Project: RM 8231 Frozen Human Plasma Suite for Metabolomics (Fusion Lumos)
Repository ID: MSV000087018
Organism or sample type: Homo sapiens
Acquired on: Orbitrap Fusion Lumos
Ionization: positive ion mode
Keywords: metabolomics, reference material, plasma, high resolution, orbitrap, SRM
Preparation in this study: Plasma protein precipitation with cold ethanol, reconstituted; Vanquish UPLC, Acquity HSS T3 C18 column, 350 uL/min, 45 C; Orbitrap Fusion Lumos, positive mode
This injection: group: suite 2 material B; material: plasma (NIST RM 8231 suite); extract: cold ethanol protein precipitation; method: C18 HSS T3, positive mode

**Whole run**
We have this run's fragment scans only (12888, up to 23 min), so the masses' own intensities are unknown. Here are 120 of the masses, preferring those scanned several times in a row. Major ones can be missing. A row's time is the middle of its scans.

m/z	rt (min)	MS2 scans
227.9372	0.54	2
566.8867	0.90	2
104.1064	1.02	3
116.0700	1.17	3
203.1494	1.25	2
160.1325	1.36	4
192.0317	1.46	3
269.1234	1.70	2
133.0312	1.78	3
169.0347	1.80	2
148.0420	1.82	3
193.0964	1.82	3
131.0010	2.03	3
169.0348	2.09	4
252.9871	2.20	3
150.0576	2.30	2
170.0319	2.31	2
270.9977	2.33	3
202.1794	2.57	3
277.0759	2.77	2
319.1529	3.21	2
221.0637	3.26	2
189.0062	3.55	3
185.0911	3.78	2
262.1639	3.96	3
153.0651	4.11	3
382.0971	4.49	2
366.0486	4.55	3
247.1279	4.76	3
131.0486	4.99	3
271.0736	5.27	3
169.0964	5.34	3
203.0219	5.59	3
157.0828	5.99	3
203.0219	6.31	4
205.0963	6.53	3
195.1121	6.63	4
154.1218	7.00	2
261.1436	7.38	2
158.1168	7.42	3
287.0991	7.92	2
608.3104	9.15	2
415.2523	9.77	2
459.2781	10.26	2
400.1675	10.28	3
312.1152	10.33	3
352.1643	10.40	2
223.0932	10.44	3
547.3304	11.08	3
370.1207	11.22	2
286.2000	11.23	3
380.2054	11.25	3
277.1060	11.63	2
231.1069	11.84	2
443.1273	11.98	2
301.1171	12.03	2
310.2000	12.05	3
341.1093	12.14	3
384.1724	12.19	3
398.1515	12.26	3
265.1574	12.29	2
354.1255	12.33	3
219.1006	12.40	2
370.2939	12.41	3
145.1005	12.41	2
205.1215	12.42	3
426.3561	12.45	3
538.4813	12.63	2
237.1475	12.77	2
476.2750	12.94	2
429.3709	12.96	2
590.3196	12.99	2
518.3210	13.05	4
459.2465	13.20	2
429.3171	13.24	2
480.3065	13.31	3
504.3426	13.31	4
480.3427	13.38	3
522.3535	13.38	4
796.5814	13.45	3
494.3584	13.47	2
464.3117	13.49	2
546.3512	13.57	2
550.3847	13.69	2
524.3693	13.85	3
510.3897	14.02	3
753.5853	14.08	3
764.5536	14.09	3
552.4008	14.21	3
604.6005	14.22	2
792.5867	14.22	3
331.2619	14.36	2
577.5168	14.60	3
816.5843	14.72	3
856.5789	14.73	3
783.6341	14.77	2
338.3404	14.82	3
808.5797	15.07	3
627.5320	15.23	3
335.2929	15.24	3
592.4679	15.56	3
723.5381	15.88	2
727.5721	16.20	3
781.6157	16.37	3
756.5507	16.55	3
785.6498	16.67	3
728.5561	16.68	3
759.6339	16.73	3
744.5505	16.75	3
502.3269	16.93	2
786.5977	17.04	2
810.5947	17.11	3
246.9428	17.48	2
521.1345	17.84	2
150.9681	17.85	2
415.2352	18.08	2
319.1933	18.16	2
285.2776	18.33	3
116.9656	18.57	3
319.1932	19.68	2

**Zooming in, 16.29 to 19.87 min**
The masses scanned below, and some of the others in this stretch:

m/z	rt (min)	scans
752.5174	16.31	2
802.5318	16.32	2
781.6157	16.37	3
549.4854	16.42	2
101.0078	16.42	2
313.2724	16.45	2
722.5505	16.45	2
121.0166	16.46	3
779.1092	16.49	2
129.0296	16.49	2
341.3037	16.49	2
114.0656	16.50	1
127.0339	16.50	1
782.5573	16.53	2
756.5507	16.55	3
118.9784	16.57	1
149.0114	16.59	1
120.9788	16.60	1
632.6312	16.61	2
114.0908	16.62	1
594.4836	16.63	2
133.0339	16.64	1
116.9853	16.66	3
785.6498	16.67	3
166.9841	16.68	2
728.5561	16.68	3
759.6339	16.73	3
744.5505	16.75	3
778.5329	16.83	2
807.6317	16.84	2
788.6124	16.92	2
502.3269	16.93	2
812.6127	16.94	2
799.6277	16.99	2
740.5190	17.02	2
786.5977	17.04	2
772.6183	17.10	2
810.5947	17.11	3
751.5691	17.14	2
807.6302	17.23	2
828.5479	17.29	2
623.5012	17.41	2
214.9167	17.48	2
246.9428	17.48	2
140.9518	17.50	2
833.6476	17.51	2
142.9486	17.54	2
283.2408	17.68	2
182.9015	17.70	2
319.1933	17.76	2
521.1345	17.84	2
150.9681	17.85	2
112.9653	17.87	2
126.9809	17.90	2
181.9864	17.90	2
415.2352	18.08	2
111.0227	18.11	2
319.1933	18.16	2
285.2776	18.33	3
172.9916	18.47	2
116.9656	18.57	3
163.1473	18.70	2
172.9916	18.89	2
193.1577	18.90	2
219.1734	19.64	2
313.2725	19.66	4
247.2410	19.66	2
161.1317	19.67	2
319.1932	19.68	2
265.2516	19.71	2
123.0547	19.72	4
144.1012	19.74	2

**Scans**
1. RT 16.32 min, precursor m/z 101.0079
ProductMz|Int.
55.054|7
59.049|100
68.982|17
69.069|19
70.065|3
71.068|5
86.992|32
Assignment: Likely magnesium adduct ion: MgC2H5O3+. A better scan would help confirm this.

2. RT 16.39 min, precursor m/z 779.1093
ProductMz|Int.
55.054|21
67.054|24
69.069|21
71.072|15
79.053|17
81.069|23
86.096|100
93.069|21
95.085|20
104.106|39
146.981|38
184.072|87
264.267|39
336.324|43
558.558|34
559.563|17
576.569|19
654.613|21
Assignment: By mass alone: 104.106 C5H14NO+, 95.085 C7H11+, 93.069 C7H9+, 86.096 C5H12N+, 81.069 C6H9+, 79.053 C6H7+, 69.069 C5H9+, 67.054 C5H7+, 55.054 C4H7+.

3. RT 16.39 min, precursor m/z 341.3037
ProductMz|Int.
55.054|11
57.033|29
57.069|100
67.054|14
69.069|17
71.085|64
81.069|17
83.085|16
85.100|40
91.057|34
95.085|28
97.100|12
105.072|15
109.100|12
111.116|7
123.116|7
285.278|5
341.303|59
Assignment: Probably MG 18:0, C21H42O4, as [M+H-H2O]+.
Annotated peaks: m/z 55.054 C4H7+; m/z 57.033 C3H5O+; m/z 57.069 C4H9+; m/z 67.054 C5H7+; m/z 69.069 C5H9+; m/z 71.085 C5H11+; m/z 81.069 C6H9+; m/z 83.085 C6H11+; m/z 85.100 C6H13+; m/z 95.085 C7H11+; m/z 97.100 C7H13+; m/z 109.100 C8H13+; m/z 111.116 C8H15+; m/z 123.116 C9H15+; m/z 341.303 C21H41O3+ precursor

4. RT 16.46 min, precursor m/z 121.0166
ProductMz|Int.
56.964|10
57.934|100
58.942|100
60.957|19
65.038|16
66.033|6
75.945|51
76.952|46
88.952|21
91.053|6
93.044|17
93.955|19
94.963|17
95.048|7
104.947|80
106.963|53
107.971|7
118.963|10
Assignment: Reads as inorganic or metal-containing ion.

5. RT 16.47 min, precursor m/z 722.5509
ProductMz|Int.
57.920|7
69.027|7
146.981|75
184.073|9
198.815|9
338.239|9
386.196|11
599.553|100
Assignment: The ion is C40H77NNaO8+. This ion alone may not settle the call.

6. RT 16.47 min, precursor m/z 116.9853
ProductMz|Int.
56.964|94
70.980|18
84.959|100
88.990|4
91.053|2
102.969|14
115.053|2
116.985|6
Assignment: Reads as inorganic or metal-containing ion.

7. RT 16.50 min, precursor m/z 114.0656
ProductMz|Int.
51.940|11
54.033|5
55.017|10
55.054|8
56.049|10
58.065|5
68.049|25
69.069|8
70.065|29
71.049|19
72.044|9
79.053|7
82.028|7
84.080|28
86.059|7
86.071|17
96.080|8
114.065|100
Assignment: Likely formula C4H7N3O ([M+H]+, ion C4H8N3O+).

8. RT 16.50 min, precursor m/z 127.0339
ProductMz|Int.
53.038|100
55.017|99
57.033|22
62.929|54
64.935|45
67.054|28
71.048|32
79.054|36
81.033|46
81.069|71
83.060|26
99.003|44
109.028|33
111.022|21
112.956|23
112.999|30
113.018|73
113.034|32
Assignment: Neutral losses: C2H4 to 99.003. By mass alone: 67.054 C5H7+, 53.038 C4H5+.

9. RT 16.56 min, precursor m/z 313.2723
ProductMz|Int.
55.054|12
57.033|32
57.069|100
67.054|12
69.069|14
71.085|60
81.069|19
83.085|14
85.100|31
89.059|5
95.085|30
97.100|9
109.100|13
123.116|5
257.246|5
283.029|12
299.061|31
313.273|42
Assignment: A weak lead: MG 16:0, C19H38O4, [M+H-H2O]+.
Annotated peaks: m/z 55.054 C4H7+; m/z 57.033 C3H5O+; m/z 57.069 C4H9+; m/z 67.054 C5H7+; m/z 69.069 C5H9+; m/z 71.085 C5H11+; m/z 81.069 C6H9+; m/z 83.085 C6H11+; m/z 85.100 C6H13+; m/z 95.085 C7H11+; m/z 97.100 C7H13+; m/z 109.100 C8H13+; m/z 123.116 C9H15+; m/z 257.246 C16H33O2+; m/z 313.273 C19H37O3+ precursor

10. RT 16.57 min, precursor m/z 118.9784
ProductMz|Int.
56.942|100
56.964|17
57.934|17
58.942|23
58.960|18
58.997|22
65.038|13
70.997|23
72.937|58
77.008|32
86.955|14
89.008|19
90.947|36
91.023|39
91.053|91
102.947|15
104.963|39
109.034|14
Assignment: Likely iron adduct ion: FeC2H7O2+.

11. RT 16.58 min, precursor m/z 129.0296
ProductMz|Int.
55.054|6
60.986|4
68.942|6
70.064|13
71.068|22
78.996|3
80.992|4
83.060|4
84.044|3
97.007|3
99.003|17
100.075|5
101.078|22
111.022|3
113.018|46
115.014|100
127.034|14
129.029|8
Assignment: Likely magnesium adduct ion: MgC6H5N2+.

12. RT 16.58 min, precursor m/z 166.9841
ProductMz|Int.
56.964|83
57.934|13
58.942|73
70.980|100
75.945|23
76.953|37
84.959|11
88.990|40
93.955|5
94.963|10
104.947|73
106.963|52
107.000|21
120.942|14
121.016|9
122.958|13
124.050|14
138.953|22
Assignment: Reads as inorganic or metal-containing ion.

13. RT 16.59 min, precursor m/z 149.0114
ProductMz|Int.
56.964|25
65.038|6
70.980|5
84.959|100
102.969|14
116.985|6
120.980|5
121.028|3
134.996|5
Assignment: Likely calcium adduct ion: CaC3H9O4+.

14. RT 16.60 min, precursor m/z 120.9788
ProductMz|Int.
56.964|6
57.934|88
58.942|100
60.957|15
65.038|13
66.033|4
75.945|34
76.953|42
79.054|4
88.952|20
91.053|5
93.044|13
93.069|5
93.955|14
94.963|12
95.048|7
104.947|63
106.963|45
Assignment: Reads as inorganic or metal-containing ion.

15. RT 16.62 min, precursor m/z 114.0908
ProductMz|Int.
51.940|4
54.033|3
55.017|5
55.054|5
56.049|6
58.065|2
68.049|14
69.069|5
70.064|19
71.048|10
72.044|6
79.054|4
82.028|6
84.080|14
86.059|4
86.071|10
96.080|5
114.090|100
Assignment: Likely formula C6H11NO ([M+H]+, ion C6H12NO+).
Annotated peaks: m/z 54.033 C3H4N+; m/z 55.017 C3H3O+; m/z 55.054 C4H7+; m/z 56.049 C3H6N+; m/z 58.065 C3H8N+; m/z 68.049 C4H6N+; m/z 69.069 C5H9+; m/z 70.064 C4H8N+; m/z 71.048 C4H7O+; m/z 72.044 C3H6NO+; m/z 79.054 C6H7+; m/z 84.080 C5H10N+; m/z 86.059 C4H8NO+; m/z 96.080 C6H10N+; m/z 114.090 C6H12NO+ precursor
Chance of each structure for C6H11NO [M+H]+: 0.33 Caprolactam, OC1=NCCCCC1; 0.05 2-imino-4-methylpentanal, CC(C)CC(=N)C=O; 0.05 2-iminohexanal, CCCCC(=N)C=O; 0.57 not listed

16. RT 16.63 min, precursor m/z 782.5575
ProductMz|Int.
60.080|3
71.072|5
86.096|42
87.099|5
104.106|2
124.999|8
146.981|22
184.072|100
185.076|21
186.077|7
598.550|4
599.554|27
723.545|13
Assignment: Probably PC 36:5, C44H78NO8P, as [M+H]+. What was isolated is the M+2 isotope of that ion.

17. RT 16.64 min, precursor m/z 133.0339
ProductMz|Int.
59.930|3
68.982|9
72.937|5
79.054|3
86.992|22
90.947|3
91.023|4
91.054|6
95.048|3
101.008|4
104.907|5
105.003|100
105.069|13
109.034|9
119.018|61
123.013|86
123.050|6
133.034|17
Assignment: Likely magnesium adduct ion: MgC3H9O4+.

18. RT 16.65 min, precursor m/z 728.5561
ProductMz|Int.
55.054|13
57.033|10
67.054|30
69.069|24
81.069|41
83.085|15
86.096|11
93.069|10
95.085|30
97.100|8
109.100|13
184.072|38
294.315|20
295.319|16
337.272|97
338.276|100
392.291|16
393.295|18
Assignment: The ion is C41H79NO7P+.
Annotated peaks: m/z 55.054 C4H7+; m/z 57.033 C3H5O+; m/z 67.054 C5H7+; m/z 69.069 C5H9+; m/z 81.069 C6H9+; m/z 83.085 C6H11+; m/z 86.096 C5H12N+; m/z 93.069 C7H9+; m/z 95.085 C7H11+; m/z 97.100 C7H13+; m/z 109.100 C8H13+; m/z 184.072 C5H15NO4P+; m/z 392.291 C27H38NO+

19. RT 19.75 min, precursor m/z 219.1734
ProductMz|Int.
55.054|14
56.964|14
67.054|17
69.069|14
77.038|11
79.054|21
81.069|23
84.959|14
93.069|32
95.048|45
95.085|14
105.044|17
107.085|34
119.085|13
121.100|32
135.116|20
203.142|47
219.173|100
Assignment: The ion is C15H23O+.
Annotated peaks: m/z 55.054 C4H7+; m/z 67.054 C5H7+; m/z 69.069 C5H9+; m/z 77.038 C6H5+; m/z 79.054 C6H7+; m/z 81.069 C6H9+; m/z 93.069 C7H9+; m/z 95.048 C6H7O+; m/z 95.085 C7H11+; m/z 107.085 C8H11+; m/z 119.085 C9H11+; m/z 121.100 C9H13+; m/z 135.116 C10H15+; m/z 203.142 C14H19O+; m/z 219.173 C15H23O+ precursor
Chance of each structure: 0.19 3,5-Di-tert-butyl-4-hydroxybenzyl alcohol, CC(C)(C)c1cc(CO)cc(C(C)(C)C)c1O as [M+H-H2O]+; 0.04 Muurolladie-3-One, CC1=CC2C(CC1=O)C(C)=CCC2C(C)C as [M+H]+; 0.77 not listed

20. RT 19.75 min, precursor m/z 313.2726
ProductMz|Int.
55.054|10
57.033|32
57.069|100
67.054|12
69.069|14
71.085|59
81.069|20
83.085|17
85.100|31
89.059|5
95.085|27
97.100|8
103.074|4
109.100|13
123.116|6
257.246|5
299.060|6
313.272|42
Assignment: [M+H-H2O]+ of MG 16:0, C19H38O4.
Annotated peaks: m/z 55.054 C4H7+; m/z 57.033 C3H5O+; m/z 57.069 C4H9+; m/z 67.054 C5H7+; m/z 69.069 C5H9+; m/z 71.085 C5H11+; m/z 81.069 C6H9+; m/z 83.085 C6H11+; m/z 85.100 C6H13+; m/z 95.085 C7H11+; m/z 97.100 C7H13+; m/z 103.074 C5H11O2+; m/z 109.100 C8H13+; m/z 123.116 C9H15+; m/z 257.246 C16H33O2+; m/z 313.272 C19H37O3+ precursor

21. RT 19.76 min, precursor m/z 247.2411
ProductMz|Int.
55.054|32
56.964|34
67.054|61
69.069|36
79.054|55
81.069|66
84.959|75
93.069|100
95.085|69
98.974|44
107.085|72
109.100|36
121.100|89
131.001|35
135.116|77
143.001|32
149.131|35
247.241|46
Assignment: The ion is C18H31+. Possibly formed in the source.
Annotated peaks: m/z 55.054 C4H7+; m/z 67.054 C5H7+; m/z 69.069 C5H9+; m/z 79.054 C6H7+; m/z 81.069 C6H9+; m/z 93.069 C7H9+; m/z 95.085 C7H11+; m/z 107.085 C8H11+; m/z 109.100 C8H13+; m/z 121.100 C9H13+; m/z 135.116 C10H15+; m/z 149.131 C11H17+; m/z 247.241 C18H31+ precursor

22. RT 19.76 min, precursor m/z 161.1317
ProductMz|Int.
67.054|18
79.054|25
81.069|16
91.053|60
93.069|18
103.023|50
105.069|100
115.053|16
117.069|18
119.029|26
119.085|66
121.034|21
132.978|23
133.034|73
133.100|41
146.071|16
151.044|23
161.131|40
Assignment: The ion is C12H17+.
Annotated peaks: m/z 67.054 C5H7+; m/z 79.054 C6H7+; m/z 81.069 C6H9+; m/z 91.053 C7H7+; m/z 93.069 C7H9+; m/z 105.069 C8H9+; m/z 117.069 C9H9+; m/z 119.085 C9H11+; m/z 133.100 C10H13+; m/z 161.131 C12H17+ precursor

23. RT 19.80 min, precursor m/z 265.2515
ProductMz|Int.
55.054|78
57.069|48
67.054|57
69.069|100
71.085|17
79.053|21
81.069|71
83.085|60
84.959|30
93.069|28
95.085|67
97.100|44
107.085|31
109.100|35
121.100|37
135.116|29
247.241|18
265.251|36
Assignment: C18H34O2, seen as [M+H-H2O]+: FA 18:1.
Annotated peaks: m/z 55.054 C4H7+; m/z 57.069 C4H9+; m/z 67.054 C5H7+; m/z 69.069 C5H9+; m/z 71.085 C5H11+; m/z 79.053 C6H7+; m/z 81.069 C6H9+; m/z 83.085 C6H11+; m/z 93.069 C7H9+; m/z 95.085 C7H11+; m/z 97.100 C7H13+; m/z 107.085 C8H11+; m/z 109.100 C8H13+; m/z 121.100 C9H13+; m/z 135.116 C10H15+; m/z 265.251 C18H33O+ precursor

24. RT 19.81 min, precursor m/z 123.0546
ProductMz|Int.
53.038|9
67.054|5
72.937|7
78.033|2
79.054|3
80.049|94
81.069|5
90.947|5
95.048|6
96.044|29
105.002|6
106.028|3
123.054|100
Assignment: [M+H]+ of Nicotinamide (C6H6N2O); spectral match. NC(=O)c1cccnc1 Could also be Isonicotinamide (NC(=O)c1ccncc1).
Annotated peaks: m/z 53.038 C4H5+; m/z 78.033 C5H4N+; m/z 80.049 C5H6N+; m/z 96.044 C5H6NO+; m/z 106.028 C6H4NO+; m/z 123.054 C6H7N2O+ precursor

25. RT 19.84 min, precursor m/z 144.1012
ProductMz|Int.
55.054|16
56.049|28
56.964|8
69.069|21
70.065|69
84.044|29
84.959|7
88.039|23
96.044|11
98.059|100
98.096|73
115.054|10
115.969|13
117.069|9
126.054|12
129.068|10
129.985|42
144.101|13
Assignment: The ion is C7H14NO2+.
Annotated peaks: m/z 55.054 C4H7+; m/z 56.049 C3H6N+; m/z 69.069 C5H9+; m/z 70.065 C4H8N+; m/z 84.044 C4H6NO+; m/z 88.039 C3H6NO2+; m/z 96.044 C5H6NO+; m/z 98.059 C5H8NO+; m/z 98.096 C6H12N+; m/z 144.101 C7H14NO2+ precursor

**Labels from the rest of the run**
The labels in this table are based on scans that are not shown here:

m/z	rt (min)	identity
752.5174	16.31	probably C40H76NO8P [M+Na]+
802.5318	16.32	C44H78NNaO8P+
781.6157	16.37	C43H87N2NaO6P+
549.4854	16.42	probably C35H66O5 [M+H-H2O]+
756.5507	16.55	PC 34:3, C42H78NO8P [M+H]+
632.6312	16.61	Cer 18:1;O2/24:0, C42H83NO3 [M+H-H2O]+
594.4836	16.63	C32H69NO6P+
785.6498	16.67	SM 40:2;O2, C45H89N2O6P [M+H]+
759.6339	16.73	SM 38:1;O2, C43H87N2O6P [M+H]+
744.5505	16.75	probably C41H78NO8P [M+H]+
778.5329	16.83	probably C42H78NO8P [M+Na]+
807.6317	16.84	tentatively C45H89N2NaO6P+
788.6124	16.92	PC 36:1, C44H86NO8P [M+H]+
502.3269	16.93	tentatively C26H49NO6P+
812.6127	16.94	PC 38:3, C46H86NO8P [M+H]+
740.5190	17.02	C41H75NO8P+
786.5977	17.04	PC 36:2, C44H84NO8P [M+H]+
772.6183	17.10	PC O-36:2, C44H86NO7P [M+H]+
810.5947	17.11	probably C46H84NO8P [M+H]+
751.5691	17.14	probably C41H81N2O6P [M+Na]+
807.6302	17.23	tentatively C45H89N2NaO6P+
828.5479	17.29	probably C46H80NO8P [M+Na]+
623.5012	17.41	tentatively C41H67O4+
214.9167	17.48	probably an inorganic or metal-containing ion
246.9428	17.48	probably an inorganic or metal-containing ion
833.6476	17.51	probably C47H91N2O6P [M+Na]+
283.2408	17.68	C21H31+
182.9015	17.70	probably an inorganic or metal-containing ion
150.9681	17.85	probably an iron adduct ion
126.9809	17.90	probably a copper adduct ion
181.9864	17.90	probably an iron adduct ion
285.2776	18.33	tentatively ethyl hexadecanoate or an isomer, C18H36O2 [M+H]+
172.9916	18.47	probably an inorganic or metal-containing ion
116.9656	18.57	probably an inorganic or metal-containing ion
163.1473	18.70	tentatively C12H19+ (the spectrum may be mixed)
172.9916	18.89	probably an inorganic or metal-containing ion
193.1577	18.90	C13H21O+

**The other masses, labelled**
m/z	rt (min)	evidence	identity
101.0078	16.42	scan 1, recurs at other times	probably a magnesium adduct ion (perhaps background, or a peak's tail)
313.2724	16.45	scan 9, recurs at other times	tentatively MG 16:0, C19H38O4 [M+H-H2O]+ (perhaps background, or a peak's tail)
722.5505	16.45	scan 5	probably C40H77NNaO8+
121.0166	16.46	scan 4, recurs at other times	probably an inorganic or metal-containing ion (perhaps background, or a peak's tail)
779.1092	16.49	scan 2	unassigned
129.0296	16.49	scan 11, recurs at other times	probably a magnesium adduct ion (perhaps background, or a peak's tail)
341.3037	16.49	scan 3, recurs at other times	likely MG 18:0, C21H42O4 [M+H-H2O]+ (perhaps background, or a peak's tail)
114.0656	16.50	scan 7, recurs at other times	probably C4H7N3O [M+H]+ (perhaps background, or a peak's tail)
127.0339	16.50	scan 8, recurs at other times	unassigned (perhaps background, or a peak's tail)
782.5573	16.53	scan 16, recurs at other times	perhaps an isotope peak of C44H79NO8P+ (perhaps background, or a peak's tail)
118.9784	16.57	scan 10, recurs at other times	probably an iron adduct ion (perhaps background, or a peak's tail)
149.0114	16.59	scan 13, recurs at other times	probably a calcium adduct ion (perhaps background, or a peak's tail)
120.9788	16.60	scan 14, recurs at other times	probably an inorganic or metal-containing ion (perhaps background, or a peak's tail)
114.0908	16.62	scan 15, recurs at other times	probably C6H11NO [M+H]+ (perhaps background, or a peak's tail)
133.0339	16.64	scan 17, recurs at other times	probably a magnesium adduct ion (perhaps background, or a peak's tail)
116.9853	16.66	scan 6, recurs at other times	probably an inorganic or metal-containing ion (perhaps background, or a peak's tail)
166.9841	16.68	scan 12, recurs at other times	probably an inorganic or metal-containing ion (perhaps background, or a peak's tail)
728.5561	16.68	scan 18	C41H79NO7P+
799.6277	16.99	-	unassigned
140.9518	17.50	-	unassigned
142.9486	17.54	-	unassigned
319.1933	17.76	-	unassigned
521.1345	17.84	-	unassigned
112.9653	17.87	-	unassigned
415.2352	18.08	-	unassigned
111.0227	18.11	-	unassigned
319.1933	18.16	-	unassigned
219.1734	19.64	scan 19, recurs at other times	C15H23O+ (perhaps background, or a peak's tail)
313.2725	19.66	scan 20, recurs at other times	MG 16:0, C19H38O4 [M+H-H2O]+ (perhaps background, or a peak's tail)
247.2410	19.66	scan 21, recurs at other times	C18H31+ (perhaps background, or a peak's tail)
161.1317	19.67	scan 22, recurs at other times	C12H17+ (perhaps background, or a peak's tail)
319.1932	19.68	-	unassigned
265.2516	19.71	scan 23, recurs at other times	putatively FA 18:1, C18H34O2 [M+H-H2O]+ (perhaps background, or a peak's tail)
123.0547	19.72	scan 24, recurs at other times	putatively Nicotinamide or an isomer, C6H6N2O [M+H]+ (perhaps background, or a peak's tail)
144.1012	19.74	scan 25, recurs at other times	C7H14NO2+ (perhaps background, or a peak's tail)